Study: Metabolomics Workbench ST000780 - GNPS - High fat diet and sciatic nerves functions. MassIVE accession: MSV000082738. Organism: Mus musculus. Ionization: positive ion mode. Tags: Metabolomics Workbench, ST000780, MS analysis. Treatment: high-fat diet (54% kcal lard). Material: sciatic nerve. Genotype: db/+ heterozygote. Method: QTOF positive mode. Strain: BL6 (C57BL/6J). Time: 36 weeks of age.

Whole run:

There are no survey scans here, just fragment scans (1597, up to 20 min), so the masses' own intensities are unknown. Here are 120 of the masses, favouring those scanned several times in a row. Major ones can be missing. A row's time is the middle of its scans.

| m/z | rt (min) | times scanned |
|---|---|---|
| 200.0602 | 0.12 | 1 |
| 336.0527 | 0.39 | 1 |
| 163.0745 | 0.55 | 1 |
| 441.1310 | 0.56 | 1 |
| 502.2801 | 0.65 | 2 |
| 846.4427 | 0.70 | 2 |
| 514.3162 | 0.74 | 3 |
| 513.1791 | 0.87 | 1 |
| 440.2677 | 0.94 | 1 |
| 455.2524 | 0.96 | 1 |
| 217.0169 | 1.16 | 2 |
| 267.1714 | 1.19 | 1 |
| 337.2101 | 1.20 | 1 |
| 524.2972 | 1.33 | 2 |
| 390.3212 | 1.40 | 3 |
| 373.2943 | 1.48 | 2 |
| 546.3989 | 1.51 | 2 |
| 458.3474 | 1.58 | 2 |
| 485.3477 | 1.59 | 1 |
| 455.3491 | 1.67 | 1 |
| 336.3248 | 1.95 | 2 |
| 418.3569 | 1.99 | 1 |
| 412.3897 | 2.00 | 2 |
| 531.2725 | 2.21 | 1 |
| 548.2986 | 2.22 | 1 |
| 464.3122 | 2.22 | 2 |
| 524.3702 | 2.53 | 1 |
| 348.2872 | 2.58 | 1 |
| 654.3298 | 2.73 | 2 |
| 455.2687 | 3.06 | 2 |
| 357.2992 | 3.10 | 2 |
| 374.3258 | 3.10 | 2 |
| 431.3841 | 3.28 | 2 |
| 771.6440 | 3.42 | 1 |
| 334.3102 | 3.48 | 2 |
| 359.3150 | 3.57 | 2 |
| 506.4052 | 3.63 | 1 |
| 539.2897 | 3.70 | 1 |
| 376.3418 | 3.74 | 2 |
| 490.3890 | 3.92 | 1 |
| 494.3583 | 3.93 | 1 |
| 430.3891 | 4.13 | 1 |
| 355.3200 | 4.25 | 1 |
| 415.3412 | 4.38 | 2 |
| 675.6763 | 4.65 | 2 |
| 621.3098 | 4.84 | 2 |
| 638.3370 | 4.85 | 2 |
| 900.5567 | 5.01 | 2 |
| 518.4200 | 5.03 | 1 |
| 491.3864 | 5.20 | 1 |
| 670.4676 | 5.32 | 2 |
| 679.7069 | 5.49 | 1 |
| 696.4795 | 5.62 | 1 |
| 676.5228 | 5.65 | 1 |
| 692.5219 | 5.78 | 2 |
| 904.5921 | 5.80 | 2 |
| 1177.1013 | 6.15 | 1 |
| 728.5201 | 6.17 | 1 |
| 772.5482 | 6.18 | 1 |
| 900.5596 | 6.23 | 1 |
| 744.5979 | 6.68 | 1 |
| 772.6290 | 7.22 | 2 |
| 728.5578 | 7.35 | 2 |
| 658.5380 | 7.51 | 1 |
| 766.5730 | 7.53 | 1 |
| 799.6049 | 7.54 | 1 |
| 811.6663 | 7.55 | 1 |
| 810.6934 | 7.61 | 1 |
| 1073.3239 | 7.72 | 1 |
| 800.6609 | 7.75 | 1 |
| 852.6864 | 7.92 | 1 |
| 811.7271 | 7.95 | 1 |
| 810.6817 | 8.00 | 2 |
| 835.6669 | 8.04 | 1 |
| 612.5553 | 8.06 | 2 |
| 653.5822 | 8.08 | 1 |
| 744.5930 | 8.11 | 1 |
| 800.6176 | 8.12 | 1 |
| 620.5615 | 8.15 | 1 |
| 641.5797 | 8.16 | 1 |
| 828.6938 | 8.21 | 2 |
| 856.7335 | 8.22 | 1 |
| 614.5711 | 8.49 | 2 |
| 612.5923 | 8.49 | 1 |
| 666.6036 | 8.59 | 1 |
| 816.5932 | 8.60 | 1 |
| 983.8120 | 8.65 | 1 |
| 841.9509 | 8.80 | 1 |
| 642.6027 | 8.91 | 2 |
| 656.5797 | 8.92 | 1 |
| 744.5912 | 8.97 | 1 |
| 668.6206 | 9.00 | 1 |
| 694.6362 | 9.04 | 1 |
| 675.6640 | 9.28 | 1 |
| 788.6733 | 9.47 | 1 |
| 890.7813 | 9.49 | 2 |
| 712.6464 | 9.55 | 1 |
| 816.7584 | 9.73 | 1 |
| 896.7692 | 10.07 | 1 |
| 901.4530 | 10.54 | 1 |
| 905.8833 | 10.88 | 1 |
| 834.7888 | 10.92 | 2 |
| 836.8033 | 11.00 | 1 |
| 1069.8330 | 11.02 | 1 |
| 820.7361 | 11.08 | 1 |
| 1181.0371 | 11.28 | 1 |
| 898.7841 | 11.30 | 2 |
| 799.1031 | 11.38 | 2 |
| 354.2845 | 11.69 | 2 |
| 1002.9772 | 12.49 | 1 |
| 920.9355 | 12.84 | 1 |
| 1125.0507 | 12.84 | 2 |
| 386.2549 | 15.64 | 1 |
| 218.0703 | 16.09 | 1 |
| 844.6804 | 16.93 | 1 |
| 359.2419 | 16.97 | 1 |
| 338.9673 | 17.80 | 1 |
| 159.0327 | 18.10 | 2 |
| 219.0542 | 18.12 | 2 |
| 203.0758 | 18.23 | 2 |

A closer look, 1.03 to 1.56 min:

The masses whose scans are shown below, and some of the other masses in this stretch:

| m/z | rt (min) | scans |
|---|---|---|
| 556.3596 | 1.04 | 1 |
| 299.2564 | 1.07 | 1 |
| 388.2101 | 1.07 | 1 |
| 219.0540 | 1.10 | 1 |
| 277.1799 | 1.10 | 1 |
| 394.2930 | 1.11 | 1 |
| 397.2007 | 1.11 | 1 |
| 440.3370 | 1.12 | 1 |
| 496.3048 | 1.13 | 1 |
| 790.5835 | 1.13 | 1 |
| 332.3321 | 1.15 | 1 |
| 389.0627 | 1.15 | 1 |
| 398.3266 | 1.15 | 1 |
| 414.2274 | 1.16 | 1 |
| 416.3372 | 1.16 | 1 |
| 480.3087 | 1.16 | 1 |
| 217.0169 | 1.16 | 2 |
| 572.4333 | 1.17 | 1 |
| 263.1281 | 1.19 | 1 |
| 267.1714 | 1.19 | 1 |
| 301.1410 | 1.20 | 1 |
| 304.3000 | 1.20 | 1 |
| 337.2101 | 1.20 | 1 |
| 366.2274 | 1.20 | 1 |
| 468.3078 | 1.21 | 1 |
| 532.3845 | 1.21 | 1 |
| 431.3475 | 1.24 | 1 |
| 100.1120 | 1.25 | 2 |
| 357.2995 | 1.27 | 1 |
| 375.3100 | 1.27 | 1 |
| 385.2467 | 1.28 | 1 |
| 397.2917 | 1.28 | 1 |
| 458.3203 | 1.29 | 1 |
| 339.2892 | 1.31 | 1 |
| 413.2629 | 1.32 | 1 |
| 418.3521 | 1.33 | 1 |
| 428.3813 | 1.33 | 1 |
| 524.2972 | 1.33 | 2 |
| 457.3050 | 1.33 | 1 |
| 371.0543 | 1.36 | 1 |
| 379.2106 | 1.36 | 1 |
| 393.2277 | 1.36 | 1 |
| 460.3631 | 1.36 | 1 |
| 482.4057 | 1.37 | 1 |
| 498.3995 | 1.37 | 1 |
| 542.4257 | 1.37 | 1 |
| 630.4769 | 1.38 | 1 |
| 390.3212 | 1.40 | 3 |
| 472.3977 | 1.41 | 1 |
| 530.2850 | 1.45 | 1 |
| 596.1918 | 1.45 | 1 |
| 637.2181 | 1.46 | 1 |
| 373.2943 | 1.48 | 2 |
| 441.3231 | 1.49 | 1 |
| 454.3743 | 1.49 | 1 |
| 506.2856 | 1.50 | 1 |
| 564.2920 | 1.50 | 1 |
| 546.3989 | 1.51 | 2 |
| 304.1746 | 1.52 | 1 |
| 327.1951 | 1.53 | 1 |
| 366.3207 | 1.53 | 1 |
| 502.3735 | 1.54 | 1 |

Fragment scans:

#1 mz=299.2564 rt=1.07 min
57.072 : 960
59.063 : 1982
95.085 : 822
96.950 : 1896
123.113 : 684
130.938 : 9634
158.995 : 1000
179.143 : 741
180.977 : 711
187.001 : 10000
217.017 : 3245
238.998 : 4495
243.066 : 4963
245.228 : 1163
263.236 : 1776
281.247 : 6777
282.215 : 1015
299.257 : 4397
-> Tentative composition C18H35O3+. Much of the strong signal is not assigned to this ion.

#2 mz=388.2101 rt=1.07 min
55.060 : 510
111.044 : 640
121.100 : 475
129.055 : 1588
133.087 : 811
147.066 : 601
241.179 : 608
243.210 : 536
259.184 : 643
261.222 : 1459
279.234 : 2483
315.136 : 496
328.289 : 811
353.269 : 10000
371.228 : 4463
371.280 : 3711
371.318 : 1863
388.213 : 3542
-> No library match. No confident formula. Fragments with one fitting formula: 133.087 C6H13O3+, 129.055 C6H9O3+.

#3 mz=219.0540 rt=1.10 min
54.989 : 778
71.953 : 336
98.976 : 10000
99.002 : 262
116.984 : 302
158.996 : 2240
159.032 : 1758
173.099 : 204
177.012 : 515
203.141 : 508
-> Reads as metal adduct ion.

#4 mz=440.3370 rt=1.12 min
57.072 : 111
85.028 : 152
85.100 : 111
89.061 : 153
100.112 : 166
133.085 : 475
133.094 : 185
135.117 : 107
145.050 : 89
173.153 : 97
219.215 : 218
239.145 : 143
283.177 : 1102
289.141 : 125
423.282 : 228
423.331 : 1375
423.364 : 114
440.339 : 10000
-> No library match. No confident formula. Fragments with one fitting formula: 135.117 C10H15+, 100.112 C6H14N+, 89.061 C4H9O2+.

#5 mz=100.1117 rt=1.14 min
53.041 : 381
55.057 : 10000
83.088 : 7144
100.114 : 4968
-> Tentative composition C6H14N+. This scan alone may not settle the call.

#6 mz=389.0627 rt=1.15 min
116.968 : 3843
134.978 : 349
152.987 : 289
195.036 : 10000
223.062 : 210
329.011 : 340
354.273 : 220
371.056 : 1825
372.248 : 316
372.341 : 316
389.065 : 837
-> The ion at 195.036 would be the monomer if this is a proton-bound dimer. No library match. No confident formula.

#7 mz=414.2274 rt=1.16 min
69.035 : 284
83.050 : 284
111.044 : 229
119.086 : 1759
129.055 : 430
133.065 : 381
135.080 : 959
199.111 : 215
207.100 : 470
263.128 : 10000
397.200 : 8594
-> C24H32NO5+; most likely C24H28O5 as [M+NH4]+. No structure assigned.
Fragment ions:
397.200 C24H29O5+
263.128 C15H19O4+
135.080 C9H11O+
129.055 C6H9O3+
119.086 C9H11+

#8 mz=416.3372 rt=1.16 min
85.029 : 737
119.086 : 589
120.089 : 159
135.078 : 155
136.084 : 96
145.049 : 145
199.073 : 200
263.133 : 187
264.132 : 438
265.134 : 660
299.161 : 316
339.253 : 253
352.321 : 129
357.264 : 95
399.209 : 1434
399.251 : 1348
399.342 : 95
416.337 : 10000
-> Tentative composition C23H46NO5+.

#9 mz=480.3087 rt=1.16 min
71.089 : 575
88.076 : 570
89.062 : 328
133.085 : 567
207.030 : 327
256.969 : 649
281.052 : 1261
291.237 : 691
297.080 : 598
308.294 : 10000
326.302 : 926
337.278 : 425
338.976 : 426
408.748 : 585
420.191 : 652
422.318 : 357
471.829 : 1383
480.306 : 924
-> Tentative composition C23H47NO7P+.
Ranked candidates for C23H46NO7P [M+H]+:
GP-NAE 18:1, CCCCCCCCC=CCCCCCCCC(=O)NCCOP(=O)(O)OCC(O)CO (0.52)
other (0.48)
Fragment ions:
480.306 precursor
308.294 C20H38NO+
88.076 C4H10NO+

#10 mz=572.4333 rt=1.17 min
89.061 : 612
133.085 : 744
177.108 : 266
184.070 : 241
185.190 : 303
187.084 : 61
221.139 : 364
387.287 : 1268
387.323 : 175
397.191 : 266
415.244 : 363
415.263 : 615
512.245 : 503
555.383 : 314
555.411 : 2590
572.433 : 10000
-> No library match. No confident formula. Precursor loses NH3 to 555.411. Fragments with one fitting formula: 89.061 C4H9O2+.

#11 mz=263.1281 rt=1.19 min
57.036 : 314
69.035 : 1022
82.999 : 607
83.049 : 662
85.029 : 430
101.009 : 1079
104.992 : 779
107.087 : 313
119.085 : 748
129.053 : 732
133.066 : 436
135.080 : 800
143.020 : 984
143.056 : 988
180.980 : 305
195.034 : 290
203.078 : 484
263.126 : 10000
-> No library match. No confident formula. Fragments with one fitting formula: 119.085 C9H11+, 85.029 C4H5O2+, 69.035 C4H5O+.

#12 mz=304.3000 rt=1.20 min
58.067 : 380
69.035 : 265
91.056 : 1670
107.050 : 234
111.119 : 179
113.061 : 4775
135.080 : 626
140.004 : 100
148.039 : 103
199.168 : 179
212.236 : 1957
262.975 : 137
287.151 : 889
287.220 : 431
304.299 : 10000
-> Tentative composition C21H38N+. This spectrum alone may not be enough to confirm it.

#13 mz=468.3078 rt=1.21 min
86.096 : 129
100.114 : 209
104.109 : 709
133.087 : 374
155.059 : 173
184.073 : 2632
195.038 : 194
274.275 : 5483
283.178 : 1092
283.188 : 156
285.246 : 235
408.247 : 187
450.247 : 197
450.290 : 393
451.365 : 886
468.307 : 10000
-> Tentative composition C22H47NO7P+. Likely class: Glycerophospholipids. This scan alone may not settle the call.
Fragment ions:
468.307 precursor
274.275 C16H36NO2+
184.073 C5H15NO4P+

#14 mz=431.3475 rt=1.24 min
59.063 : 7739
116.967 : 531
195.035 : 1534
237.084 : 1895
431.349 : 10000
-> The ion is C23H47N2O5+. Another ion of the same compound would help confirm this. Much of the strong signal is not assigned to this ion.

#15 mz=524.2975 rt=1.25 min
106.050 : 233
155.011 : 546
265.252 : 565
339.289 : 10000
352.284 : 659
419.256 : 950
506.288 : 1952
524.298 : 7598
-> Tentatively the lipid LPS 18:1 (C24H46NO9P, [M+H]+).
Fragment ions:
524.298 precursor
506.288 C24H45NO8P+
419.256 C21H40O6P+
352.284 C21H38NO3+
339.289 C21H39O3+
265.252 C18H33O+
155.011 C3H8O5P+

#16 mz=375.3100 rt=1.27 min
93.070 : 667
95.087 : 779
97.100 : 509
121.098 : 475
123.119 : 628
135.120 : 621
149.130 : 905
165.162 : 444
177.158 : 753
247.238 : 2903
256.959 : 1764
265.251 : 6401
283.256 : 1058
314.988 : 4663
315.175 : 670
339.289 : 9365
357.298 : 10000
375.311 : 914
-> The ion is C21H43O5+. Another ion of the same compound would help confirm this.

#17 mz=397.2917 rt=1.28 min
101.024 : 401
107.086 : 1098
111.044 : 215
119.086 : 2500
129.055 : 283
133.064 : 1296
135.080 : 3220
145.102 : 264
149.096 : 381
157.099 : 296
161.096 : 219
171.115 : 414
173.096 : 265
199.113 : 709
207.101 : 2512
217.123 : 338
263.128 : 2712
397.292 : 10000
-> Tentatively the lipid MG 18:0;O (C21H42O5, [M+Na]+). Another ion of the same compound would help confirm this.
Fragment ions:
397.292 precursor
161.096 C11H13O+
149.096 C10H13O+
145.102 C11H13+
135.080 C9H11O+
133.064 C9H9O+
129.055 C6H9O3+
119.086 C9H11+
111.044 C6H7O2+
107.086 C8H11+
101.024 C4H5O3+

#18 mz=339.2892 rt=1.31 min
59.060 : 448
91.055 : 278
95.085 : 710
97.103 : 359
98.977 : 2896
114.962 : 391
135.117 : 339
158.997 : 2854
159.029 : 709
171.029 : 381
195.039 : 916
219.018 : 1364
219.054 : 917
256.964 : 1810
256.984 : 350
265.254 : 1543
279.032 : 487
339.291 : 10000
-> Tentative composition C21H39O3+. Another ion of the same compound would help confirm this.

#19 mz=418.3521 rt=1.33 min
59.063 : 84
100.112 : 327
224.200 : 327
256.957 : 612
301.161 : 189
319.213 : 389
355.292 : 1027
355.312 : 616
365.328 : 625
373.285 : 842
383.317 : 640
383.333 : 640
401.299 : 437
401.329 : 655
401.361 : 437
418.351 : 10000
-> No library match. No confident formula. Precursor loses NH3 to 401.329, H2O + NH3 to 383.317. Fragments with one fitting formula: 100.112 C6H14N+.

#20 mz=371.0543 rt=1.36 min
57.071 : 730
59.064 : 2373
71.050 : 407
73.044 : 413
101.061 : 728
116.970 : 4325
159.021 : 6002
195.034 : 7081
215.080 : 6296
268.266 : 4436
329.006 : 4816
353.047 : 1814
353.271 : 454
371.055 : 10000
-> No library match. No confident formula. Precursor loses H2O to 353.047. Fragments with one fitting formula: 57.071 C4H9+.

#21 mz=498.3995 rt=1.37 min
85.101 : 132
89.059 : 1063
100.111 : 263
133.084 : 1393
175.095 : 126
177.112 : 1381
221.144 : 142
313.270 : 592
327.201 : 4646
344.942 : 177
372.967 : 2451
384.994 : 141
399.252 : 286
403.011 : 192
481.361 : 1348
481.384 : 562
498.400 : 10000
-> C25H56NO8+; most likely C25H52O8 as [M+NH4]+. No structure assigned. Likely class: Organooxygen compounds. This scan alone may not settle the call.
Fragment ions:
498.400 precursor
327.201 C14H31O8+
177.112 C8H17O4+
89.059 C4H9O2+

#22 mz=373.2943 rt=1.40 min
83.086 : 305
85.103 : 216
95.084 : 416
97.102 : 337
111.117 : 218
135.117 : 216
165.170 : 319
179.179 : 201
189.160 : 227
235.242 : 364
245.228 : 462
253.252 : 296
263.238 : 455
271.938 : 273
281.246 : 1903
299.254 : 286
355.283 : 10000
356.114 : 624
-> Tentatively the lipid MG 18:1;O (C21H40O5, [M+H]+).
Fragment ions:
355.283 C21H39O4+
263.238 C18H31O+
245.228 C18H29+

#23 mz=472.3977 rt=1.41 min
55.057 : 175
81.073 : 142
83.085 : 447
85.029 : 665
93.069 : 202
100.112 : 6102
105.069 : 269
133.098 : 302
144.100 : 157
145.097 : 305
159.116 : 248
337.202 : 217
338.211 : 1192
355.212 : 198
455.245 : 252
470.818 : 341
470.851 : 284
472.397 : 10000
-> Tentative composition C27H54NO5+. This scan alone may not settle the call.
Fragment ions:
472.397 precursor
105.069 C8H9+
100.112 C6H14N+
85.029 C4H5O2+

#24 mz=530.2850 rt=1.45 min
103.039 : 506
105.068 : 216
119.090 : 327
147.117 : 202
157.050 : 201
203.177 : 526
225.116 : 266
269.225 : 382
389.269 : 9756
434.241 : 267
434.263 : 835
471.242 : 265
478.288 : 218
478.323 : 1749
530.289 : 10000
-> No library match. No confident formula. Precursor loses C2H8NO4P to 389.269. Fragments with one fitting formula: 103.039 C4H7O3+.

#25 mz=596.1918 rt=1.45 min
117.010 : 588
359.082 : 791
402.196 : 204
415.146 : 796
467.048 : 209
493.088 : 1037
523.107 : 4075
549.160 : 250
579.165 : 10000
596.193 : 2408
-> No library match. Tentative formulas, best first: C28H37BrF2N3O4+, score 0.14.

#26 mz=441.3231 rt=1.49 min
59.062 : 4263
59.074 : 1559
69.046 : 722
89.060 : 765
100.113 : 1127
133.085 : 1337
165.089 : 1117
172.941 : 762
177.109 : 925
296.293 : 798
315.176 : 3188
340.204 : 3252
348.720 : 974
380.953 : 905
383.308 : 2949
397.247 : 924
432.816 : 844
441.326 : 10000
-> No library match. No confident formula. Fragments with one fitting formula: 100.113 C6H14N+, 89.060 C4H9O2+.

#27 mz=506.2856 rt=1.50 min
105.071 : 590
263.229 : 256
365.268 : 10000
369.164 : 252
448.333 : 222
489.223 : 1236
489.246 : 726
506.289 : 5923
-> Tentative composition C24H45NO8P+. Likely class: Glycerophospholipids.
Fragment ions:
506.289 precursor
365.268 C22H37O4+
105.071 C8H9+

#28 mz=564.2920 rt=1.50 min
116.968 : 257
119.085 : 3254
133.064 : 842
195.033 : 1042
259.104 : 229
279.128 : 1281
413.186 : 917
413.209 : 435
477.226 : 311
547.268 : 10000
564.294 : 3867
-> Tentative composition C33H42NO7+.
Fragment ions:
564.294 precursor
547.268 C33H39O7+
119.085 C9H11+

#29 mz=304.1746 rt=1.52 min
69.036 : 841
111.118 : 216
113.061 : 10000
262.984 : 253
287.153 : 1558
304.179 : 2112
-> Tentatively C=C(C)C(=O)OCCOCCOCCOC(=O)C(=C)C or a related isomer (C14H22O6, [M+NH4]+). Likely class: Carboxylic acids and derivatives.
Ranked candidates for C14H22O6 [M+NH4]+:
C=C(C)C(=O)OCCOCCOCCOC(=O)C(=C)C (0.47)
other (0.53)
Fragment ions:
304.179 precursor
113.061 C6H9O2+

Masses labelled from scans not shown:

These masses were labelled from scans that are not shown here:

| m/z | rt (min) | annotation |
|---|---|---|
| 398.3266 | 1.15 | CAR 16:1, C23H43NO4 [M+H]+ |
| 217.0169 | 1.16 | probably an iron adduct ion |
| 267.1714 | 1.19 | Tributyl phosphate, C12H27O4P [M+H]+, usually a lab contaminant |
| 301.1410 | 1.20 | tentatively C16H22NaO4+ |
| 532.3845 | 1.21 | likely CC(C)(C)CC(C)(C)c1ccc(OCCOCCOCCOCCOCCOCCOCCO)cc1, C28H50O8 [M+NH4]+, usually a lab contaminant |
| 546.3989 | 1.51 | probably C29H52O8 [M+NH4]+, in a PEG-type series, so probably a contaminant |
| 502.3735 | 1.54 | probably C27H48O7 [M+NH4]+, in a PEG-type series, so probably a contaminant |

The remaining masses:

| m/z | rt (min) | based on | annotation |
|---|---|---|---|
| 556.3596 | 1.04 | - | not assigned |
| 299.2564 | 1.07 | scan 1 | tentatively C18H35O3+ (the spectrum may be mixed) |
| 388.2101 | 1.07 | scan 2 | not assigned |
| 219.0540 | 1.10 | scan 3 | probably a metal adduct ion |
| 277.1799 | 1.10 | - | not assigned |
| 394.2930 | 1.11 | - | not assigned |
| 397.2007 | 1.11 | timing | probably [M+H]+ of the molecule that gives 414.2274 (C24H28O5) |
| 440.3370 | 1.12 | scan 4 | not assigned |
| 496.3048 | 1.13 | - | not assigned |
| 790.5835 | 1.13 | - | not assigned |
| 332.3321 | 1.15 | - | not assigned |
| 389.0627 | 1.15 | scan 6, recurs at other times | not assigned (perhaps background, or a peak's tail) |
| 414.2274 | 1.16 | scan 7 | probably C24H28O5 [M+NH4]+ |
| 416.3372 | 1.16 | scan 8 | tentatively C23H46NO5+ |
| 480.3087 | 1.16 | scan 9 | tentatively C23H47NO7P+ |
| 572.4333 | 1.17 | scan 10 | not assigned |
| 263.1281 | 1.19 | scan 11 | not assigned |
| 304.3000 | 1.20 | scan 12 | tentatively C21H38N+ |
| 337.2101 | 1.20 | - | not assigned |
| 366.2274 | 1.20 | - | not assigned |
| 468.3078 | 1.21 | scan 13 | tentatively C22H47NO7P+ |
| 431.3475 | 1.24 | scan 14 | probably C23H47N2O5+ (the spectrum may be mixed) |
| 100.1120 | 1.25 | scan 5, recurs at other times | tentatively C6H14N+ (perhaps background, or a peak's tail) |
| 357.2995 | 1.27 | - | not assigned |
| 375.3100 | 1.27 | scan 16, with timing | probably [M+H]+ of the molecule that gives 397.2917 (tentatively MG 18:0;O) |
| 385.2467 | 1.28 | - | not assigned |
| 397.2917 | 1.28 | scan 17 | tentatively MG 18:0;O, C21H42O5 [M+Na]+ |
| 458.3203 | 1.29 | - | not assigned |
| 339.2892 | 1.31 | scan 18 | tentatively C21H39O3+ |
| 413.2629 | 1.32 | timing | probably [M+K]+ of the molecule that gives 397.2917 (tentatively MG 18:0;O) |
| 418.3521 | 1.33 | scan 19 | not assigned |
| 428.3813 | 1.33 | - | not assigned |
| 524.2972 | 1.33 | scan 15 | tentatively LPS 18:1, C24H46NO9P [M+H]+ |
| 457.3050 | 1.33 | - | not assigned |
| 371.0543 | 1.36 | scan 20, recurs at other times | not assigned (perhaps background, or a peak's tail) |
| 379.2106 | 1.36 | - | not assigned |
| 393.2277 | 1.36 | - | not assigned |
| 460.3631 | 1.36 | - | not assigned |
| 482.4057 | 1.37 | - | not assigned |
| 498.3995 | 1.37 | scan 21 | probably C25H52O8 [M+NH4]+ |
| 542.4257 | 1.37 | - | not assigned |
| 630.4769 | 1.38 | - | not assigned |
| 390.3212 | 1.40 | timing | probably [M+NH4]+ of the molecule that gives 373.2943 (tentatively MG 18:1;O) |
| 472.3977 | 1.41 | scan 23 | tentatively C27H54NO5+ |
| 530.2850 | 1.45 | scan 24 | not assigned |
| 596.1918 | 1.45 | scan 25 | not assigned |
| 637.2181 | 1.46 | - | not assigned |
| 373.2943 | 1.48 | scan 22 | tentatively MG 18:1;O, C21H40O5 [M+H]+ |
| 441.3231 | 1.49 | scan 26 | not assigned |
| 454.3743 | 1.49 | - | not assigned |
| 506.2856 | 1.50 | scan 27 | tentatively C24H45NO8P+ |
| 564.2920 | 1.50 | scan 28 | tentatively C33H42NO7+ |
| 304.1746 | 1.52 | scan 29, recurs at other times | tentatively C=C(C)C(=O)OCCOCCOCCOC(=O)C(=C)C or an isomer, C14H22O6 [M+NH4]+, usually a lab contaminant (perhaps background, or a peak's tail) |
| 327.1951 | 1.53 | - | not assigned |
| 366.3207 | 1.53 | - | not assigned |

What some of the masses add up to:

- At 1.16 min, 2 masses probably come from one molecule, C24H28O5: 414.2274 [M+NH4]+ and 397.2007 [M+H]+.
- At 1.28 min, 3 masses probably come from one molecule, tentatively MG 18:0;O (C21H42O5): 397.2917 [M+Na]+, 375.3100 [M+H]+ and 413.2629 [M+K]+.
- At 1.48 min, 2 masses probably come from one molecule, tentatively MG 18:1;O (C21H40O5): 373.2943 [M+H]+ and 390.3212 [M+NH4]+.